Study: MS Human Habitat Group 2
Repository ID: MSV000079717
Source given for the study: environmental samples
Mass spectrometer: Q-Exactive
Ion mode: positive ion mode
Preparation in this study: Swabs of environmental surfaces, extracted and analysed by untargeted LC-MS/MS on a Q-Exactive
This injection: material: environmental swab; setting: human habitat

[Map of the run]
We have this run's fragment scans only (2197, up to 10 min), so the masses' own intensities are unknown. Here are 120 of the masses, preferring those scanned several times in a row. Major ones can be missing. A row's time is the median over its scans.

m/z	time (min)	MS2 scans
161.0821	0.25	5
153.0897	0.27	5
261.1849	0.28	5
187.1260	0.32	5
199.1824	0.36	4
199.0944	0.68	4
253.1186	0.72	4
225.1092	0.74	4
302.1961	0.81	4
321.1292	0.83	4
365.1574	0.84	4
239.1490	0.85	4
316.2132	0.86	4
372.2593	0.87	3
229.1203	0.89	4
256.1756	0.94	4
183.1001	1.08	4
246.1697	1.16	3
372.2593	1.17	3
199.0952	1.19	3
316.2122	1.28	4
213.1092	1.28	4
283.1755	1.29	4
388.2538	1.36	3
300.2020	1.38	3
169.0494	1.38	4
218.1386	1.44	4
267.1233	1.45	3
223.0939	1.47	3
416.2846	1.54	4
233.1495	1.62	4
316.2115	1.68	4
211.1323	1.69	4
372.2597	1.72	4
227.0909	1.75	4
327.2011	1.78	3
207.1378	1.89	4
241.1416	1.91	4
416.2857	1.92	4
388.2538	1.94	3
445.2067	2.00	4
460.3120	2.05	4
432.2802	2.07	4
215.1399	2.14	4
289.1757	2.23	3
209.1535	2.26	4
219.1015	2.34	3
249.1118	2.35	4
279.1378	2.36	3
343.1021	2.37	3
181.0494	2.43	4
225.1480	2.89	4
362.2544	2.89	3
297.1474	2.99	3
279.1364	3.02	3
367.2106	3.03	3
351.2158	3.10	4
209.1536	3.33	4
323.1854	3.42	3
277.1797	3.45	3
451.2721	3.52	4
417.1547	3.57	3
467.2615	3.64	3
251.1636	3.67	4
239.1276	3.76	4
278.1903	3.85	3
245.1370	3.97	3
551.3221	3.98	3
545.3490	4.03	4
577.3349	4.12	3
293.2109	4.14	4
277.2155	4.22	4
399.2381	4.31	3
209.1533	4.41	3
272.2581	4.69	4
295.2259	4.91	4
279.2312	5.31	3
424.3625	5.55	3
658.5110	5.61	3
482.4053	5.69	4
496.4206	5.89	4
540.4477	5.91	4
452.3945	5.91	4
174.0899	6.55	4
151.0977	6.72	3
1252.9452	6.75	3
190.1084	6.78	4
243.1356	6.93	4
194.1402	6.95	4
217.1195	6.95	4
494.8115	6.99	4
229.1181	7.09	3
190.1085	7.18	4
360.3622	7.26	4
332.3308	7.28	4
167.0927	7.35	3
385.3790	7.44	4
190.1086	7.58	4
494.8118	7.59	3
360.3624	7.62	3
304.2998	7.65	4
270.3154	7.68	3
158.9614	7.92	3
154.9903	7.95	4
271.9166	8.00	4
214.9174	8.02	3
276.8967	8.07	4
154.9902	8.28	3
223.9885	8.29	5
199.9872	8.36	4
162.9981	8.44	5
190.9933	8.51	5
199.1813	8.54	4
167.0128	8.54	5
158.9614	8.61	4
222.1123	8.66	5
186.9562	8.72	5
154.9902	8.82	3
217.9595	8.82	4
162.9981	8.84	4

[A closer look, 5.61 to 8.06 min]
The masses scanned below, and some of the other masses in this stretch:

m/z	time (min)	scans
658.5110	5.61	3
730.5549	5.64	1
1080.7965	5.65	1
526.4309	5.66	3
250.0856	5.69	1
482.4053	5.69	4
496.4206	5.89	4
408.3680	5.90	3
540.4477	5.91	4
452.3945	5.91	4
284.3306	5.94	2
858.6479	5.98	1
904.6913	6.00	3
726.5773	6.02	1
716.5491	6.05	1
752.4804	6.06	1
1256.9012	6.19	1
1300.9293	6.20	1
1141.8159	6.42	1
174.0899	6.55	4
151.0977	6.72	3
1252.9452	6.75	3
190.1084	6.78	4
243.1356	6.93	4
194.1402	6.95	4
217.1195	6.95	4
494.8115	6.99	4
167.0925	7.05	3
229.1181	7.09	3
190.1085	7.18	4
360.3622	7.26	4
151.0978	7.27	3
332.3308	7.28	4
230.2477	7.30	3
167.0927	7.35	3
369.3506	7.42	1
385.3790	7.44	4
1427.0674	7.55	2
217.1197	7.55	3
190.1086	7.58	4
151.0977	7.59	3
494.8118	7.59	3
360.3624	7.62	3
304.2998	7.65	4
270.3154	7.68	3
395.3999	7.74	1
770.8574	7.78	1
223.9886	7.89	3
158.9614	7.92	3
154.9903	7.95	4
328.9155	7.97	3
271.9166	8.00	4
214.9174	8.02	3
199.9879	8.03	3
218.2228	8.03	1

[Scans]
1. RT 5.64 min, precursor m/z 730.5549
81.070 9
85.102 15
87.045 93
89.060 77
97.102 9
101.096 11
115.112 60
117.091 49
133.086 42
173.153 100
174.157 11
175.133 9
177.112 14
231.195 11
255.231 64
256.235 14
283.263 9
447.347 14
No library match. No formula scored well. By mass alone: 133.086 C6H13O3+, 117.091 C6H13O2+, 115.112 C7H15O+, 101.096 C6H13O+, 97.102 C7H13+, 89.060 C4H9O2+, 87.045 C4H7O2+, 85.102 C6H13+, 81.070 C6H9+. Possible markers: 133.086 (polyethylene glycol unit), 89.060 (polyethylene glycol unit).

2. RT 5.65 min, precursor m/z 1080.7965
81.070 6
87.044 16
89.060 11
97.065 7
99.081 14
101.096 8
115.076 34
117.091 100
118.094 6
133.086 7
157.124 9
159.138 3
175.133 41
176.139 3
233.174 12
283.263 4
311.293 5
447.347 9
Tentatively CC(O)COC(C)COC(C)COC(C)COC(C)COC(C)COC(C)COC(C)COC(C)COC(C)COC(C)COC(C)COC(C)COC(C)COC(C)COC(C)COC(C)COC(C)CO (C54H110O19, [M+NH4]+).
Peak assignments:
- m/z 81.070 C6H9+
- m/z 87.044 C4H7O2+
- m/z 89.060 C4H9O2+
- m/z 97.065 C6H9O+
- m/z 99.081 C6H11O+
- m/z 101.096 C6H13O+
- m/z 115.076 C6H11O2+
- m/z 117.091 C6H13O2+
- m/z 133.086 C6H13O3+
- m/z 175.133 C9H19O3+
- m/z 233.174 C12H25O4+
- m/z 283.263 C18H35O2+
- m/z 311.293 C20H39O2+
- m/z 447.347 C28H47O4+
Ranked candidates for C54H110O19 [M+NH4]+:
- CC(O)COC(C)COC(C)COC(C)COC(C)COC(C)COC(C)COC(C)COC(C)COC(C)COC(C)COC(C)COC(C)COC(C)COC(C)COC(C)COC(C)COC(C)CO: 63%
- not listed: 37%

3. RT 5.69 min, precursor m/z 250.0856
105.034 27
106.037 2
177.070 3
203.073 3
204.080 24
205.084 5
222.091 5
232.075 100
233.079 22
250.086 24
Tentatively 2-Cyano-3,3-diphenylacrylic acid, N#CC(C(=O)O)=C(c1ccccc1)c1ccccc1 (C16H11NO2, [M+H]+).
Peak assignments:
- m/z 105.034 C7H5O+
- m/z 204.080 C15H10N+ (CH2O2 lost)
- m/z 222.091 C15H12NO+ (CO lost)
- m/z 232.075 C16H10NO+ (H2O lost)
- m/z 250.086 C16H12NO2+ (precursor)
Ranked candidates for C16H11NO2 [M+H]+:
- 2-Cyano-3,3-diphenylacrylic acid, N#CC(C(=O)O)=C(c1ccccc1)c1ccccc1: 67%
- not listed: 33%

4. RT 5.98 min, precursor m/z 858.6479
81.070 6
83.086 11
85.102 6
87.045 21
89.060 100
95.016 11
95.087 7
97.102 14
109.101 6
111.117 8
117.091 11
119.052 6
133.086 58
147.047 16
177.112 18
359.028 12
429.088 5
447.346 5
Ion C44H92NO14+, likely [M+NH4]+ of C44H88O14; structure open.
Peak assignments:
- m/z 81.070 C6H9+
- m/z 83.086 C6H11+
- m/z 85.102 C6H13+
- m/z 87.045 C4H7O2+
- m/z 89.060 C4H9O2+
- m/z 97.102 C7H13+
- m/z 109.101 C8H13+
- m/z 111.117 C8H15+
- m/z 117.091 C6H13O2+
- m/z 133.086 C6H13O3+
- m/z 177.112 C8H17O4+
- m/z 447.346 C28H47O4+
Ranked candidates for C44H88O14 [M+NH4]+:
- CCCCCCCCC=CCCCCCCCCOCCOCCOCCOCCOCCOCCOCCOCCOCCOCCOCCOCCOCCO (in silico): 14%
- not listed: 86%

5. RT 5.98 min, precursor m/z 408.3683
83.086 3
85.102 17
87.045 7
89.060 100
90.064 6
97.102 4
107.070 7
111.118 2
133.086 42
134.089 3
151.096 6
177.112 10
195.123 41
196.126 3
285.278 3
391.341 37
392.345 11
[M+NH4]+ of C22H46O5; a weak lead is 2-[2-[2-(2-tetradecoxyethoxy)ethoxy]ethoxy]ethanol, CCCCCCCCCCCCCCOCCOCCOCCOCCO or something close to it.
Peak assignments:
- m/z 85.102 C6H13+
- m/z 97.102 C7H13+
- m/z 107.070 C4H11O3+
- m/z 151.096 C6H15O4+
- m/z 195.123 C8H19O5+
- m/z 391.341 C22H47O5+ (NH3 lost)

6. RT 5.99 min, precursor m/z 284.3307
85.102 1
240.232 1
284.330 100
Composition C19H42N+; not identified further. A better scan would help confirm this.
Peak assignments:
- m/z 85.102 C6H13+
- m/z 284.330 C19H42N+ (precursor)

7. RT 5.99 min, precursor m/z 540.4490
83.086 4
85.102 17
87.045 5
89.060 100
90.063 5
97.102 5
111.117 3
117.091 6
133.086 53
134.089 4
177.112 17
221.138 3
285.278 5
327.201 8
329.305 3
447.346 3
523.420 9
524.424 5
[M+NH4]+ of C28H58O8; a weak lead is CCCCCCCCCCCCCCOCCOCCOCCOCCOCCOCCOCCO or something close to it.
Peak assignments:
- m/z 83.086 C6H11+
- m/z 85.102 C6H13+
- m/z 87.045 C4H7O2+
- m/z 97.102 C7H13+
- m/z 117.091 C6H13O2+
- m/z 285.278 C18H37O2+
- m/z 327.201 C14H31O8+
- m/z 523.420 C28H59O8+ (NH3 lost)

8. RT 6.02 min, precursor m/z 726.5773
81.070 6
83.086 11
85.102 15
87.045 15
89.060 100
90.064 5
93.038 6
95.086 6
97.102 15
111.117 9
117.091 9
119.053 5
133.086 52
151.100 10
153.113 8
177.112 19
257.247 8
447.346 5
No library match. No formula scored well. By mass alone: 153.113 C7H13N4+, 133.086 C6H13O3+, 117.091 C6H13O2+, 111.117 C8H15+, 97.102 C7H13+, 95.086 C7H11+, 89.060 C4H9O2+, 87.045 C4H7O2+, 85.102 C6H13+, 83.086 C6H11+, 81.070 C6H9+. Possible markers: 133.086 (polyethylene glycol unit), 89.060 (polyethylene glycol unit).

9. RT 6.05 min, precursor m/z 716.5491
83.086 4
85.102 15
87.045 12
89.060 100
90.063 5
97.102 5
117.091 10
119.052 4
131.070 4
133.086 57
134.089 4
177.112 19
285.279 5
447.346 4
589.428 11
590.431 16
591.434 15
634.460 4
Tentative composition C36H78NO12+.
Peak assignments:
- m/z 85.102 C6H13+
- m/z 87.045 C4H7O2+
- m/z 89.060 C4H9O2+
- m/z 97.102 C7H13+
- m/z 117.091 C6H13O2+
- m/z 133.086 C6H13O3+
- m/z 177.112 C8H17O4+
- m/z 285.279 C18H37O2+

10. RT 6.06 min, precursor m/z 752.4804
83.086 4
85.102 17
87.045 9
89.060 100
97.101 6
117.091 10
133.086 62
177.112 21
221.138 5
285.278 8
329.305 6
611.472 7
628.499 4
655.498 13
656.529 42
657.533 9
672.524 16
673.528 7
[M+NH4]+ of C34H70O14S; a weak lead is CCCCCCCCCCCCCCOCCOCCOCCOCCOCCOCCOCCOCCOCCOCCOS(=O)(=O)O or something close to it.
Peak assignments:
- m/z 83.086 C6H11+
- m/z 85.102 C6H13+
- m/z 87.045 C4H7O2+
- m/z 89.060 C4H9O2+
- m/z 97.101 C7H13+
- m/z 117.091 C6H13O2+
- m/z 133.086 C6H13O3+
- m/z 177.112 C8H17O4+
- m/z 221.138 C10H21O5+
- m/z 285.278 C18H37O2+
- m/z 329.305 C20H41O3+
- m/z 611.472 C32H67O10+
- m/z 655.498 C34H71O11+ (H3NO3S lost)

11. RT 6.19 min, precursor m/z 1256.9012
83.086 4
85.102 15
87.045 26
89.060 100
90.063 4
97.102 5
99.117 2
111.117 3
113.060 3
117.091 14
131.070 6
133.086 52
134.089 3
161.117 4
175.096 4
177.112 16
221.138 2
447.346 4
Ion C62H130NO23+, likely [M+NH4]+ of C62H126O23; structure open.
Peak assignments:
- m/z 83.086 C6H11+
- m/z 85.102 C6H13+
- m/z 87.045 C4H7O2+
- m/z 89.060 C4H9O2+
- m/z 97.102 C7H13+
- m/z 117.091 C6H13O2+
- m/z 131.070 C6H11O3+
- m/z 133.086 C6H13O3+
- m/z 177.112 C8H17O4+
Ranked candidates for C62H126O23 [M+NH4]+:
- CCCCCCCCCCCCCCCCCCOCCOCCOCCOCCOCCOCCOCCOCCOCCOCCOCCOCCOCCOCCOCCOCCOCCOCCOCCOCCOCCOCCO: 41%
- not listed: 59%

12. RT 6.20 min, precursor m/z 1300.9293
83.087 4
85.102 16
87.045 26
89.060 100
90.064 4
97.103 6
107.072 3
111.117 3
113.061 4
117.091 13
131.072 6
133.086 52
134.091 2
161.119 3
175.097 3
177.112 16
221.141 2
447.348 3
Ion C64H134NO24+, likely [M+NH4]+ of C64H130O24; structure open.
Peak assignments:
- m/z 85.102 C6H13+
- m/z 87.045 C4H7O2+
- m/z 89.060 C4H9O2+
- m/z 117.091 C6H13O2+
- m/z 133.086 C6H13O3+
- m/z 177.112 C8H17O4+
Ranked candidates for C64H130O24 [M+NH4]+:
- CCCCCCCCCCCCCCCCCCOCCOCCOCCOCCOCCOCCOCCOCCOCCOCCOCCOCCOCCOCCOCCOCCOCCOCCOCCOCCOCCOCCOCCO: 49%
- not listed: 51%

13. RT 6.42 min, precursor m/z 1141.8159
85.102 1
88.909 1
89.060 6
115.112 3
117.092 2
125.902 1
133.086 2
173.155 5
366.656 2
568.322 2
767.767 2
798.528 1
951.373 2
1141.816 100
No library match. No formula scored well. By mass alone: 133.086 C6H13O3+, 115.112 C7H15O+, 89.060 C4H9O2+. Possible markers: 133.086 (polyethylene glycol unit), 89.060 (polyethylene glycol unit).

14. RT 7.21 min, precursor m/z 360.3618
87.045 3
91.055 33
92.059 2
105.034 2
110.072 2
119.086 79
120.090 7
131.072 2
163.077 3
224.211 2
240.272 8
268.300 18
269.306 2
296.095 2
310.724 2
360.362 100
[M]+ of C25H46N; a weak lead is (4-ethylphenyl)methyl-dimethyl-tetradecylazanium, CCCCCCCCCCCCCC[N+](C)(C)Cc1ccc(CC)cc1 or something close to it. Likely class: Benzene and substituted derivatives. A better scan would help confirm this.
Peak assignments:
- m/z 91.055 C7H7+
- m/z 119.086 C9H11+
- m/z 268.300 C18H38N+ (C7H8 lost)
- m/z 360.362 C25H46N+ (precursor)

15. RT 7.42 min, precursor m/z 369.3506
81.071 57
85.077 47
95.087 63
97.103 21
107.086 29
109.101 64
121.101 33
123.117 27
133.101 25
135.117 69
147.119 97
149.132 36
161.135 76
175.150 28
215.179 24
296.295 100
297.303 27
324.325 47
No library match. No formula scored well. By mass alone: 149.132 C11H17+, 135.117 C10H15+, 133.101 C10H13+, 123.117 C9H15+, 121.101 C9H13+, 109.101 C8H13+, 107.086 C8H11+, 85.077 C4H9N2+.

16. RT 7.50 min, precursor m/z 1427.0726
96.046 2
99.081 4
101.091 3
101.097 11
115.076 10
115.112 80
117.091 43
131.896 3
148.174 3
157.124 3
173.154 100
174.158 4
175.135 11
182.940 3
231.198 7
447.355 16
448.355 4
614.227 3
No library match. No formula scored well. By mass alone: 173.154 C10H21O2+, 117.091 C6H13O2+, 115.112 C7H15O+.

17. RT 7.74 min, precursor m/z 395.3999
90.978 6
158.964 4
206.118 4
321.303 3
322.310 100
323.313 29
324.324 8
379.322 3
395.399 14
Tentative composition C25H51N2O+.
Peak assignments:
- m/z 322.310 C21H40NO+ (C4H11N lost)
- m/z 395.399 C25H51N2O+ (precursor)
Ranked candidates for C25H51N2O [M]+:
- CCCCCCCCC=CCCCCCCCC(=O)NCCC[N+](C)(C)CC: 16%
- not listed: 84%

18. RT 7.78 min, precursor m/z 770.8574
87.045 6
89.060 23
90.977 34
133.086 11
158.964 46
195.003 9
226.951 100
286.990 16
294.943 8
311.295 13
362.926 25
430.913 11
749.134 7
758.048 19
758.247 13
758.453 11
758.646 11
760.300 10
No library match. No formula scored well. By mass alone: 133.086 C6H13O3+, 89.060 C4H9O2+. Possible markers: 89.060 (polyethylene glycol unit).

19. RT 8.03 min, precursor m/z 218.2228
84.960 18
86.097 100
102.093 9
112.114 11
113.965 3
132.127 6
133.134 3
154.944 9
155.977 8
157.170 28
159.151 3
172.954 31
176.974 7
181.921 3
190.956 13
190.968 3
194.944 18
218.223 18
Tentative composition C11H28N3O+. This spectrum alone may not be enough to confirm it.
Peak assignments:
- m/z 86.097 C5H12N+
- m/z 157.170 C9H21N2+ (C2H7NO lost)
- m/z 218.223 C11H28N3O+ (precursor)

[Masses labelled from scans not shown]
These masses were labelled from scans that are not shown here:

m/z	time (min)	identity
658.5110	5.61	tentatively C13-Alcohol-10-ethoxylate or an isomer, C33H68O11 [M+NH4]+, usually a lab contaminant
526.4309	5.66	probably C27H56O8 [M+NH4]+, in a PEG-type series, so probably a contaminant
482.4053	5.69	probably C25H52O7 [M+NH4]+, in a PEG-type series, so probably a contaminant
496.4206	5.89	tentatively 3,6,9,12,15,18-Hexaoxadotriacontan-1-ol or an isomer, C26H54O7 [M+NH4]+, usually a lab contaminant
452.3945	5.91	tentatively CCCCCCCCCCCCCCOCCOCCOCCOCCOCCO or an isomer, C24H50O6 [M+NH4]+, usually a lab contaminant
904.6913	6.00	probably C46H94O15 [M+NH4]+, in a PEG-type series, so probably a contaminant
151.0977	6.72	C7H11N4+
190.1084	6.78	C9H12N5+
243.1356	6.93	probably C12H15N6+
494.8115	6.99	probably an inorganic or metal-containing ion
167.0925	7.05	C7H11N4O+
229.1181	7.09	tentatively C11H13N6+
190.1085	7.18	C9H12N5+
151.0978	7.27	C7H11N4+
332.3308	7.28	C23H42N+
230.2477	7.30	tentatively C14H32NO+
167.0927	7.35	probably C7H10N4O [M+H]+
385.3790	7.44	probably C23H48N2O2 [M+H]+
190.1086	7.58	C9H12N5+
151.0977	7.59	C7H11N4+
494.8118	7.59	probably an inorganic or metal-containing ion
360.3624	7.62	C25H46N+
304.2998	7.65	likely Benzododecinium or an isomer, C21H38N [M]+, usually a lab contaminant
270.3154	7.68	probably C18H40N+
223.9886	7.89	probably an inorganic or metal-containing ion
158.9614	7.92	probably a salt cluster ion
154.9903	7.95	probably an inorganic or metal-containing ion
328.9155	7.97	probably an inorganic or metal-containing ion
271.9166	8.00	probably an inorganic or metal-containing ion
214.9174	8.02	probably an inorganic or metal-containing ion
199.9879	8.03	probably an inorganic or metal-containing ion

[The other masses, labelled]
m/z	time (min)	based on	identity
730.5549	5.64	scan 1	unassigned
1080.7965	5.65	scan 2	tentatively CC(O)COC(C)COC(C)COC(C)COC(C)COC(C)COC(C)COC(C)COC(C)COC(C)COC(C)COC(C)COC(C)COC(C)COC(C)COC(C)COC(C)COC(C)CO, C54H110O19 [M+NH4]+, usually a lab contaminant
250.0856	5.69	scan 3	tentatively 2-Cyano-3,3-diphenylacrylic acid, C16H11NO2 [M+H]+
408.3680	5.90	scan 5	tentatively 2-[2-[2-(2-tetradecoxyethoxy)ethoxy]ethoxy]ethanol or an isomer, C22H46O5 [M+NH4]+, usually a lab contaminant
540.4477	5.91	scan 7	tentatively CCCCCCCCCCCCCCOCCOCCOCCOCCOCCOCCOCCO or an isomer, C28H58O8 [M+NH4]+, usually a lab contaminant
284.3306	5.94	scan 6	probably C19H42N+
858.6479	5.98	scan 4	probably C44H88O14 [M+NH4]+
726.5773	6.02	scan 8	unassigned
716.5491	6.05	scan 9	tentatively C36H78NO12+, in a PEG-type series, so probably a contaminant
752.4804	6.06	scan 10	tentatively CCCCCCCCCCCCCCOCCOCCOCCOCCOCCOCCOCCOCCOCCOCCOS(=O)(=O)O or an isomer, C34H70O14S [M+NH4]+, usually a lab contaminant
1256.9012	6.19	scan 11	probably C62H126O23 [M+NH4]+
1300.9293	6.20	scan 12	probably C64H130O24 [M+NH4]+
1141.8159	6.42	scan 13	unassigned
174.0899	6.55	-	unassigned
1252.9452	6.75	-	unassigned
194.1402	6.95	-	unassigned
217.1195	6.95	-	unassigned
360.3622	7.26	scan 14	tentatively (4-ethylphenyl)methyl-dimethyl-tetradecylazanium or an isomer, C25H46N [M]+, usually a lab contaminant
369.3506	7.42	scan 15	unassigned
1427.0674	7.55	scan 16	unassigned
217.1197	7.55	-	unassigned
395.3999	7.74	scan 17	tentatively C25H51N2O+
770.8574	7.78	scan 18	unassigned
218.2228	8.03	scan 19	tentatively C11H28N3O+